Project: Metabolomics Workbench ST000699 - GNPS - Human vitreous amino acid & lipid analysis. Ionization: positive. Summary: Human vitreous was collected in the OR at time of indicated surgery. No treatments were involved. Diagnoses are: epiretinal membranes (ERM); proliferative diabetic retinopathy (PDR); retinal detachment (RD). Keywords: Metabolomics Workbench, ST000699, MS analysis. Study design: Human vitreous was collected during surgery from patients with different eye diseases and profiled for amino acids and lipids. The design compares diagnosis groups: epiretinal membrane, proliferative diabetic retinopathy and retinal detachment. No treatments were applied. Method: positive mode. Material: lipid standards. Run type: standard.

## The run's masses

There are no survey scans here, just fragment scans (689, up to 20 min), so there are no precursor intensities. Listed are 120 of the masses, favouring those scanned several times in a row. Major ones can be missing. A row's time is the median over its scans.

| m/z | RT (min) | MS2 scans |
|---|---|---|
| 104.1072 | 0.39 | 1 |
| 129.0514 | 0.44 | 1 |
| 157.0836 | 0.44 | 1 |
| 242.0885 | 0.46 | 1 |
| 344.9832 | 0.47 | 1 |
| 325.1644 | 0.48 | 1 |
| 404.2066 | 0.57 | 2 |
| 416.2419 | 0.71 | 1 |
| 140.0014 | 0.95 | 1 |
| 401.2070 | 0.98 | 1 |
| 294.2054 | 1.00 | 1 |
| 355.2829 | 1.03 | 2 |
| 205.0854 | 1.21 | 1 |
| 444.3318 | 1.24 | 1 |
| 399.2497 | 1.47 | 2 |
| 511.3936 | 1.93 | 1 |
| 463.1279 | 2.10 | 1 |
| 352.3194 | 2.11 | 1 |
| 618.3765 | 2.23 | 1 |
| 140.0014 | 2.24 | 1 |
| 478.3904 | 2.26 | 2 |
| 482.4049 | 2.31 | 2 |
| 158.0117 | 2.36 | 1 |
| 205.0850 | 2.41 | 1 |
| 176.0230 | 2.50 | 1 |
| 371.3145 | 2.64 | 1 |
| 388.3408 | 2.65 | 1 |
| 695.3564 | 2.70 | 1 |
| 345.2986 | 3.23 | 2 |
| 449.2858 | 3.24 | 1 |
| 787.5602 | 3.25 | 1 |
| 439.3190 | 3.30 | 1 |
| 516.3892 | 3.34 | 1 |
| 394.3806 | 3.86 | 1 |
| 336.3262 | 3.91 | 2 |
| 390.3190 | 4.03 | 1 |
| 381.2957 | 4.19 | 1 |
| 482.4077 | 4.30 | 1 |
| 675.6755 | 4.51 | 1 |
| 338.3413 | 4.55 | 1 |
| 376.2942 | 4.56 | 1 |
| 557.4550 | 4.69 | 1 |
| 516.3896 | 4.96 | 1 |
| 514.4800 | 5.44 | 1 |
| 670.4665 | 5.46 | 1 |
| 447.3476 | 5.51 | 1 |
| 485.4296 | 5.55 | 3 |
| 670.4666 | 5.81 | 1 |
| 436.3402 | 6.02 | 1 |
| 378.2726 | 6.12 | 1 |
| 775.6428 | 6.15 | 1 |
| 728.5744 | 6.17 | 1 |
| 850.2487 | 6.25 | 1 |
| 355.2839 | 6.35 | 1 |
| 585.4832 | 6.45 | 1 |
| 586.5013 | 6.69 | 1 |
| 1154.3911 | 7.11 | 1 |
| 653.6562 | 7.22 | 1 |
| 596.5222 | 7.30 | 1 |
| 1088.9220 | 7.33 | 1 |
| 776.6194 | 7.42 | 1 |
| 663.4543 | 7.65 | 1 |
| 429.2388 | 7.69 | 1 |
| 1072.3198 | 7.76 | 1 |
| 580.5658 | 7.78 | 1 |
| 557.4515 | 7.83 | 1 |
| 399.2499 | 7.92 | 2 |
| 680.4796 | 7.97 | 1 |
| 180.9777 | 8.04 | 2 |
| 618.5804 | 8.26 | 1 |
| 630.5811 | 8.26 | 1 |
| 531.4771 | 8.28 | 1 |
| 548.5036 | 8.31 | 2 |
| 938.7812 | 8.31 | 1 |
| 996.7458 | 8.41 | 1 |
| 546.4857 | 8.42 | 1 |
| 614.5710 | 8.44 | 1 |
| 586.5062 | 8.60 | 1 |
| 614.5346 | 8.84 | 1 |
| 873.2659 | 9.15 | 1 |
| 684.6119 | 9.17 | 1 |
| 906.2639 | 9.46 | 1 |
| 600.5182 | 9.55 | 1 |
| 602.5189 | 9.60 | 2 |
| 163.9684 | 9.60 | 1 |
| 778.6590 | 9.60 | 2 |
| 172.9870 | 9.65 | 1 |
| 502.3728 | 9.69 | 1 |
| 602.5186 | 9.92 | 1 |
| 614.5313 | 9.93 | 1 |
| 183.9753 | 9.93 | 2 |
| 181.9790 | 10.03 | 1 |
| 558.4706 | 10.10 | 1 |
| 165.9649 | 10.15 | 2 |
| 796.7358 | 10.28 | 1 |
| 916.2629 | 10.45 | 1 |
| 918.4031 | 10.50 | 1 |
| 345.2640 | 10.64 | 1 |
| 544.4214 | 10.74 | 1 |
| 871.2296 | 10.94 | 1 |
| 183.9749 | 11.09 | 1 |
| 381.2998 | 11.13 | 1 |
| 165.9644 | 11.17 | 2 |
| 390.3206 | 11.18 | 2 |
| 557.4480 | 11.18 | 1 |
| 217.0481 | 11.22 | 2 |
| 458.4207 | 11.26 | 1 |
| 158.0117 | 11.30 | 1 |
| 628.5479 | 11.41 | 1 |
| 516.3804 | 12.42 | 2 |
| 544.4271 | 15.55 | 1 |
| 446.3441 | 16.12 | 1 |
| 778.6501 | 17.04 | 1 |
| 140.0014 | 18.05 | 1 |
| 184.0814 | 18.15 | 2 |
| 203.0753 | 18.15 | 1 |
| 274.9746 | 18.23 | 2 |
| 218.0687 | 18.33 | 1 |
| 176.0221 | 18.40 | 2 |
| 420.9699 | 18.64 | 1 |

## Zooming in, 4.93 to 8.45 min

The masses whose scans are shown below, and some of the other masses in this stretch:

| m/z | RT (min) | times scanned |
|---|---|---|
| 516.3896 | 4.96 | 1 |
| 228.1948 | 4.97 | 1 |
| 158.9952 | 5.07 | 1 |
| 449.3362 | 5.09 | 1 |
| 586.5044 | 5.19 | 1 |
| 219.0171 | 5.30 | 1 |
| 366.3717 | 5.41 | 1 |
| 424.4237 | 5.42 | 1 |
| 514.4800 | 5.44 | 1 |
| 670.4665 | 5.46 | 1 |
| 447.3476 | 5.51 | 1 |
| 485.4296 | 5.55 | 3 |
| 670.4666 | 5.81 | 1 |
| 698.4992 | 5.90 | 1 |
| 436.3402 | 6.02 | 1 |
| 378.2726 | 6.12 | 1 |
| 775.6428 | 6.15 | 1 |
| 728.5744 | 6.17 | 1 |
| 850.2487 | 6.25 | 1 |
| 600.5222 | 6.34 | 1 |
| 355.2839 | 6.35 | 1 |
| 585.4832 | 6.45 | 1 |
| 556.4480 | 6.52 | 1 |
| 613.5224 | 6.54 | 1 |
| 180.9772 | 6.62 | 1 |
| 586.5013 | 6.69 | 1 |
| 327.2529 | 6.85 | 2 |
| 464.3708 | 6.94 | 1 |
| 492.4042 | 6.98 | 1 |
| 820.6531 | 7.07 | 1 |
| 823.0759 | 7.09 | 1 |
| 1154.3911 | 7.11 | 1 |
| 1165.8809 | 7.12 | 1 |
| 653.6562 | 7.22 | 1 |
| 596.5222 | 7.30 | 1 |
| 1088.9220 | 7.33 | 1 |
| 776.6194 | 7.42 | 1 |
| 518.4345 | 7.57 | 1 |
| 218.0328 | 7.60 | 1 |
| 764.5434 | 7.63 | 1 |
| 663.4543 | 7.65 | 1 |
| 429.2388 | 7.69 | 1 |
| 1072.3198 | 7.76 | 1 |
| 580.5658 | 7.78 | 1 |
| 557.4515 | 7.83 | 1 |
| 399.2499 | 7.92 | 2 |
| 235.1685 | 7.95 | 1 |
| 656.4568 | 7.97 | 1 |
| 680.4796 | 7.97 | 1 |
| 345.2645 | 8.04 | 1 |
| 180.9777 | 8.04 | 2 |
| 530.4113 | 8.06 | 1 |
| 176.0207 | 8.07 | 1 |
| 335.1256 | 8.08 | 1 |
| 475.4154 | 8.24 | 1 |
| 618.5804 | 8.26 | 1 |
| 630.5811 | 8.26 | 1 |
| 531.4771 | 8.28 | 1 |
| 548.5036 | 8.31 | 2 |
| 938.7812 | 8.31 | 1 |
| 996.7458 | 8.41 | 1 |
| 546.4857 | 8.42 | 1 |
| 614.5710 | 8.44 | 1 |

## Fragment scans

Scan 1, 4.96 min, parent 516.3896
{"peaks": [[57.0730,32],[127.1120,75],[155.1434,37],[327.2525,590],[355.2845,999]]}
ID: Ranked ion formulas (unconfirmed): C28H54NO7+ 0.78.

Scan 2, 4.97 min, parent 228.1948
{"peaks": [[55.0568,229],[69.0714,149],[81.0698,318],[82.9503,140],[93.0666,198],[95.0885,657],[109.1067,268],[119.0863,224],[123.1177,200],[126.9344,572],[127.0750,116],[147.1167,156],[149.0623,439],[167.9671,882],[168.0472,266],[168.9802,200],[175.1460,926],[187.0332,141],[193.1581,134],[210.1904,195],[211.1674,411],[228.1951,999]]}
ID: Losses from the precursor: H2O + NH3 to 193.1581. The ion is C13H26NO2+. Some main peaks are unassigned, so the spectrum may be mixed.

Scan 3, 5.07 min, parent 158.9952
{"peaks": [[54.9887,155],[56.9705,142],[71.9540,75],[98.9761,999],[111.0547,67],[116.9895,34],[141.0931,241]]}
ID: Likely inorganic or metal-containing ion.

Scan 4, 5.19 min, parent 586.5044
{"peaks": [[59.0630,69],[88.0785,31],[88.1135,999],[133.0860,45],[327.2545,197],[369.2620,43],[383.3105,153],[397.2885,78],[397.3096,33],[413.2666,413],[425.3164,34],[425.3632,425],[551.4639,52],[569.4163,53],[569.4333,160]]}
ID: Level 4: C34H68NO6+.

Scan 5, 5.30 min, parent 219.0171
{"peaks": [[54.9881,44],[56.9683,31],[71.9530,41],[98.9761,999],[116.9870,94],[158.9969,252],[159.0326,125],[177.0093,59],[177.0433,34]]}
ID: Likely metal adduct ion.

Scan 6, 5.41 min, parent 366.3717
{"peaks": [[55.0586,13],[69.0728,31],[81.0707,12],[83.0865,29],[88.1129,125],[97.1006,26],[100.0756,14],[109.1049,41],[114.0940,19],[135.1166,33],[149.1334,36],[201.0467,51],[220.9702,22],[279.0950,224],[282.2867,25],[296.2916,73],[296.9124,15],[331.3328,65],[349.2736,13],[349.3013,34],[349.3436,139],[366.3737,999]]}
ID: By mass alone: 149.1334 C11H17+, 135.1166 C10H15+, 97.1006 C7H13+, 88.1129 C5H14N+, 83.0865 C6H11+.

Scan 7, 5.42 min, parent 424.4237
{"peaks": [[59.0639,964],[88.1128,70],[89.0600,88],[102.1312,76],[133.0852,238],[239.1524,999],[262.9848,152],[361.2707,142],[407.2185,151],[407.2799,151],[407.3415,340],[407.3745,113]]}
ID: By mass alone: 89.0600 C4H9O2+, 88.1128 C5H14N+.

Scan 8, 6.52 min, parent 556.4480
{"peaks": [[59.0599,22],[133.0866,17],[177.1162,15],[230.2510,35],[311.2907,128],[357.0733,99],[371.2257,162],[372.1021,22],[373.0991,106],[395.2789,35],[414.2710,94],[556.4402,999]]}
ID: By mass alone: 133.0866 C6H13O3+, 59.0599 C2H7N2+.

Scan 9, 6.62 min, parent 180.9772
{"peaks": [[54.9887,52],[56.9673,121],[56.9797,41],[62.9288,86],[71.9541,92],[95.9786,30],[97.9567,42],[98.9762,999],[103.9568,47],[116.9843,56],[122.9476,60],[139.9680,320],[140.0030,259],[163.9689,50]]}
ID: Likely inorganic or metal-containing ion.

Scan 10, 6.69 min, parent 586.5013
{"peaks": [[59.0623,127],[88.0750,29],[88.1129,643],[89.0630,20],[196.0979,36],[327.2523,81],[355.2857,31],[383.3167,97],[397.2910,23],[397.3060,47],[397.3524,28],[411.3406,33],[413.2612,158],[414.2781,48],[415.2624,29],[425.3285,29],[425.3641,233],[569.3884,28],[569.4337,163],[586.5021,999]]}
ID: Level 4: C34H68NO6+.

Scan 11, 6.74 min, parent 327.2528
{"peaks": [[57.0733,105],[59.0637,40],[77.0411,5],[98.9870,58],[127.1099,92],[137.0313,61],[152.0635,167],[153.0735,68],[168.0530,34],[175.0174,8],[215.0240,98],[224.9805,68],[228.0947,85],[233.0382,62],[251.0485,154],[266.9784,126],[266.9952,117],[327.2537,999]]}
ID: Tentative composition C19H35O4+. This spectrum alone may not be enough to confirm it.

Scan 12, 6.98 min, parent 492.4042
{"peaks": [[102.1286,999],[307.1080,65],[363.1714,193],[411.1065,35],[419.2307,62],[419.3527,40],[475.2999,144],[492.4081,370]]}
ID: By mass alone: 102.1286 C6H16N+. Ranked ion formulas (unconfirmed): C30H54NO4+ 0.27.

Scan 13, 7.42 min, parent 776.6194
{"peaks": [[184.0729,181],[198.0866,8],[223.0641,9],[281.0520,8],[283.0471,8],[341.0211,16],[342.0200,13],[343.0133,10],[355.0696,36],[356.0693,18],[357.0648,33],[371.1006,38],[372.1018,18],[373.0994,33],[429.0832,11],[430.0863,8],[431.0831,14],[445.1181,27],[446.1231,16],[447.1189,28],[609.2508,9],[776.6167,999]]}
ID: [M+H]+ of PC 35:0, C43H86NO8P (rule-based lipid annotation). Only the total of carbons and double bonds is known.

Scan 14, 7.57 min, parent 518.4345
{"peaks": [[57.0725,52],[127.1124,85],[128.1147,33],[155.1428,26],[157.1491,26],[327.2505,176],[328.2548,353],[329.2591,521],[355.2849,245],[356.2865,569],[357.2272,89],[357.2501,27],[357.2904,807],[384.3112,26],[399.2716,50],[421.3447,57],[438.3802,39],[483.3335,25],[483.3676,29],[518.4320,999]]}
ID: By mass alone: 127.1124 C8H15O+. Ranked ion formulas (unconfirmed): C29H61NO4P+ 0.76. Top candidate: [M+H]+ of C29H60NO4P.

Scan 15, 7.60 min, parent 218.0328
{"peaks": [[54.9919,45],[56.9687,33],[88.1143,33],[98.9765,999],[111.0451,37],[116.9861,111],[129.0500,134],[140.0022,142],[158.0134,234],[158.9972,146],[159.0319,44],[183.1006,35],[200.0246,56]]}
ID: Likely calcium adduct ion: CaC6H12NO5+.

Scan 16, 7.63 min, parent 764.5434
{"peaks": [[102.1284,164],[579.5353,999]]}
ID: C40H79NO10P+; most likely C40H78NO10P as [M+H]+. No structure assigned. Likely class: Glycerophospholipids.

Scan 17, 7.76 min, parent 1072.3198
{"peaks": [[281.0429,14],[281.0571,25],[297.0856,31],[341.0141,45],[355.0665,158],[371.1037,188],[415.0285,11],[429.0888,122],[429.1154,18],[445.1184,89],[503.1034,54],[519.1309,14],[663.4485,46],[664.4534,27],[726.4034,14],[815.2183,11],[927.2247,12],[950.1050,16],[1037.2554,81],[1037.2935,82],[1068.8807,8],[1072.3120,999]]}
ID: Likely siloxane background ion.

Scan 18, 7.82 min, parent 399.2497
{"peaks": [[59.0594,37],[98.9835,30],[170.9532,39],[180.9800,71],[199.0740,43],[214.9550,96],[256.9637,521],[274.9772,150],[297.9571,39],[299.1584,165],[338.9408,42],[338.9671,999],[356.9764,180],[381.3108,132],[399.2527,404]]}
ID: Tentative composition C18H40O7P+. Some main peaks are unassigned, so the spectrum may be mixed.

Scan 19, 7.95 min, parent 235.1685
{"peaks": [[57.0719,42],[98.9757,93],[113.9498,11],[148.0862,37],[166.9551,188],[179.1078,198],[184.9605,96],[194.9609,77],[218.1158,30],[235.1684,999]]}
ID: C15H23O2+; most likely C15H22O2 as [M+H]+. No structure assigned.

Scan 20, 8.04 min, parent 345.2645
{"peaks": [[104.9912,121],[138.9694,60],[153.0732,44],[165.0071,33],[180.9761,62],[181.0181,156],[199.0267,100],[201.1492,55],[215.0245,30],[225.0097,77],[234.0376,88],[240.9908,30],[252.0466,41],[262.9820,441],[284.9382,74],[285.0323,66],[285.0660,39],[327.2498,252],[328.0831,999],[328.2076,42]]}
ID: Tentative composition C19H37O5+. Some main peaks are unassigned, so the spectrum may be mixed.

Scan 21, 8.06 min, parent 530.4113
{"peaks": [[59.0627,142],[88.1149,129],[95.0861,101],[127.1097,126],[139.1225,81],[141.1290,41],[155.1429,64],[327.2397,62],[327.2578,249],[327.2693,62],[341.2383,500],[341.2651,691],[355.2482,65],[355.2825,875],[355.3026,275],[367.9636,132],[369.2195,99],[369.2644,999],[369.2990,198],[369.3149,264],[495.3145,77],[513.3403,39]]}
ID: By mass alone: 139.1225 C8H15N2+, 95.0861 C7H11+.

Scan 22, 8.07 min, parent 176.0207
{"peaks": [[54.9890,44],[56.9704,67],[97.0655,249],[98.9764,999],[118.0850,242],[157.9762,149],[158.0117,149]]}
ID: Losses from the precursor: H2O to 158.0117.

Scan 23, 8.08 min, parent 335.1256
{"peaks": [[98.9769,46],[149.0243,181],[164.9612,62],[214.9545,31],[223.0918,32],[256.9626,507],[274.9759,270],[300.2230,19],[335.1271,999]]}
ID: Tentative composition C19H20NaO4+.

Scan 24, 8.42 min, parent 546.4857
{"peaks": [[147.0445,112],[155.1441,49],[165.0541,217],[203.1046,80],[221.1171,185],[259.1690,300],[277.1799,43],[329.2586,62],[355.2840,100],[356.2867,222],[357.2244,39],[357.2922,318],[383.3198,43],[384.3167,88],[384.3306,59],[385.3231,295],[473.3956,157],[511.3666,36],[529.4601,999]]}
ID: C35H64NO3+; most likely C35H60O3 as [M+NH4]+. No structure assigned.
Candidates for C35H60O3 [M+NH4]+, with the chance of each:
49% CCCCCCCCCCCCCCCCCCOC(=O)C=Cc1cc(C(C)(C)C)c(O)c(C(C)(C)C)c1
3% octadecyl 2-(3,5-ditert-butyl-4-hydroxyphenyl)prop-2-enoate, C=C(C(=O)OCCCCCCCCCCCCCCCCCC)c1cc(C(C)(C)C)c(O)c(C(C)(C)C)c1
48% something else

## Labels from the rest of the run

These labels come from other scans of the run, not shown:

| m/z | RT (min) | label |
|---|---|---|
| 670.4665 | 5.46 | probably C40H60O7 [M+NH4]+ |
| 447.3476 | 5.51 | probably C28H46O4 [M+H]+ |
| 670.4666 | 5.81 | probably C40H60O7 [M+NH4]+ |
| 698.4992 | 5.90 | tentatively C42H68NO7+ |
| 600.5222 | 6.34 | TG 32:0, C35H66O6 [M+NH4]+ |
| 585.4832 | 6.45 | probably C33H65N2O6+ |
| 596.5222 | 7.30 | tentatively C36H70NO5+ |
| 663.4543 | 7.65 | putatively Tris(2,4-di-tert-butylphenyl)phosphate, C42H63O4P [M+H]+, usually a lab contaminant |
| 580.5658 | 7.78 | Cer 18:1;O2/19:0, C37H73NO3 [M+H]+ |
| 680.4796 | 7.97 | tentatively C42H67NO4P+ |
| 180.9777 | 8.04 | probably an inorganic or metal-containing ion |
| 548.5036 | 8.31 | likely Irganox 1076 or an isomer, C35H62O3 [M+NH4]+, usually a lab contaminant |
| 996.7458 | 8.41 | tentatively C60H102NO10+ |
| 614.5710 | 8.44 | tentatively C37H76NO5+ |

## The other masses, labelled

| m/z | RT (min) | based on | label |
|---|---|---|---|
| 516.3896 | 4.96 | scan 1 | unknown |
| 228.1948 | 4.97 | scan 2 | probably C13H26NO2+ (the spectrum may be mixed) |
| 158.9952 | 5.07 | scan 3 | probably an inorganic or metal-containing ion |
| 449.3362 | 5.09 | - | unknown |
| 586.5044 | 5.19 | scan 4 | C34H68NO6+ |
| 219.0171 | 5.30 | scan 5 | probably a metal adduct ion |
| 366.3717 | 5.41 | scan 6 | unknown |
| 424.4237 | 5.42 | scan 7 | unknown |
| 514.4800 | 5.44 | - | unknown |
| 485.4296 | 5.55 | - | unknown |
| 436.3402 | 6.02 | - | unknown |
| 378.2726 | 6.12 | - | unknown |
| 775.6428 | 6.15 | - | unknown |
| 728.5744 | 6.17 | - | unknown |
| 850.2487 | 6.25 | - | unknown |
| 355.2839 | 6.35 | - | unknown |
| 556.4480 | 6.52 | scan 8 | unknown |
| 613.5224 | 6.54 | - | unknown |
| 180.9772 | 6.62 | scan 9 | probably an inorganic or metal-containing ion |
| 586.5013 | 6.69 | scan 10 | C34H68NO6+ |
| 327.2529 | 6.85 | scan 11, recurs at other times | tentatively C19H35O4+ (perhaps background, or a peak's tail) |
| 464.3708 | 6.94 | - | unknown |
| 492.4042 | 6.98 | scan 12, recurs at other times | unknown (perhaps background, or a peak's tail) |
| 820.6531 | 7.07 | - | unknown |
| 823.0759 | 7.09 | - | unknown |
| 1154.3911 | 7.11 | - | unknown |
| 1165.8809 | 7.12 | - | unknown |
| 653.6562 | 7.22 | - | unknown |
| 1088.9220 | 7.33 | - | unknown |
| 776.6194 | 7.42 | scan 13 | PC 35:0, C43H86NO8P [M+H]+ |
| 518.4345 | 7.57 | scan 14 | unknown |
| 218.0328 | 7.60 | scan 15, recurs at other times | probably a calcium adduct ion (perhaps background, or a peak's tail) |
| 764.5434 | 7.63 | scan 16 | probably C40H78NO10P [M+H]+ |
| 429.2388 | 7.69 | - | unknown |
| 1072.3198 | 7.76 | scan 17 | probably a siloxane background ion |
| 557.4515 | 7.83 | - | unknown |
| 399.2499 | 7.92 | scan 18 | tentatively C18H40O7P+ (the spectrum may be mixed) |
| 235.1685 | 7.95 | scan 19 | probably C15H22O2 [M+H]+ |
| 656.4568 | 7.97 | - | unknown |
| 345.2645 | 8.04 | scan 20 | tentatively C19H37O5+ (the spectrum may be mixed) |
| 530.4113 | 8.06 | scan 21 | unknown |
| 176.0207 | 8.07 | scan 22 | unknown |
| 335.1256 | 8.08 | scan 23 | tentatively C19H20NaO4+ |
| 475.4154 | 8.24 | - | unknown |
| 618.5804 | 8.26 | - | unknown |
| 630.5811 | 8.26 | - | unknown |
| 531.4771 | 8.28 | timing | probably [M+H]+ of the molecule that gives 548.5036 (likely Irganox 1076 or an isomer), usually a lab contaminant |
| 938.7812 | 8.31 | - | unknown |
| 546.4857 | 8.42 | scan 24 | probably C35H60O3 [M+NH4]+ |

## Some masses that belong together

- At 8.31 min, 2 masses probably come from one molecule, likely Irganox 1076 or an isomer (C35H62O3), usually a lab contaminant: 548.5036 [M+NH4]+ and 531.4771 [M+H]+.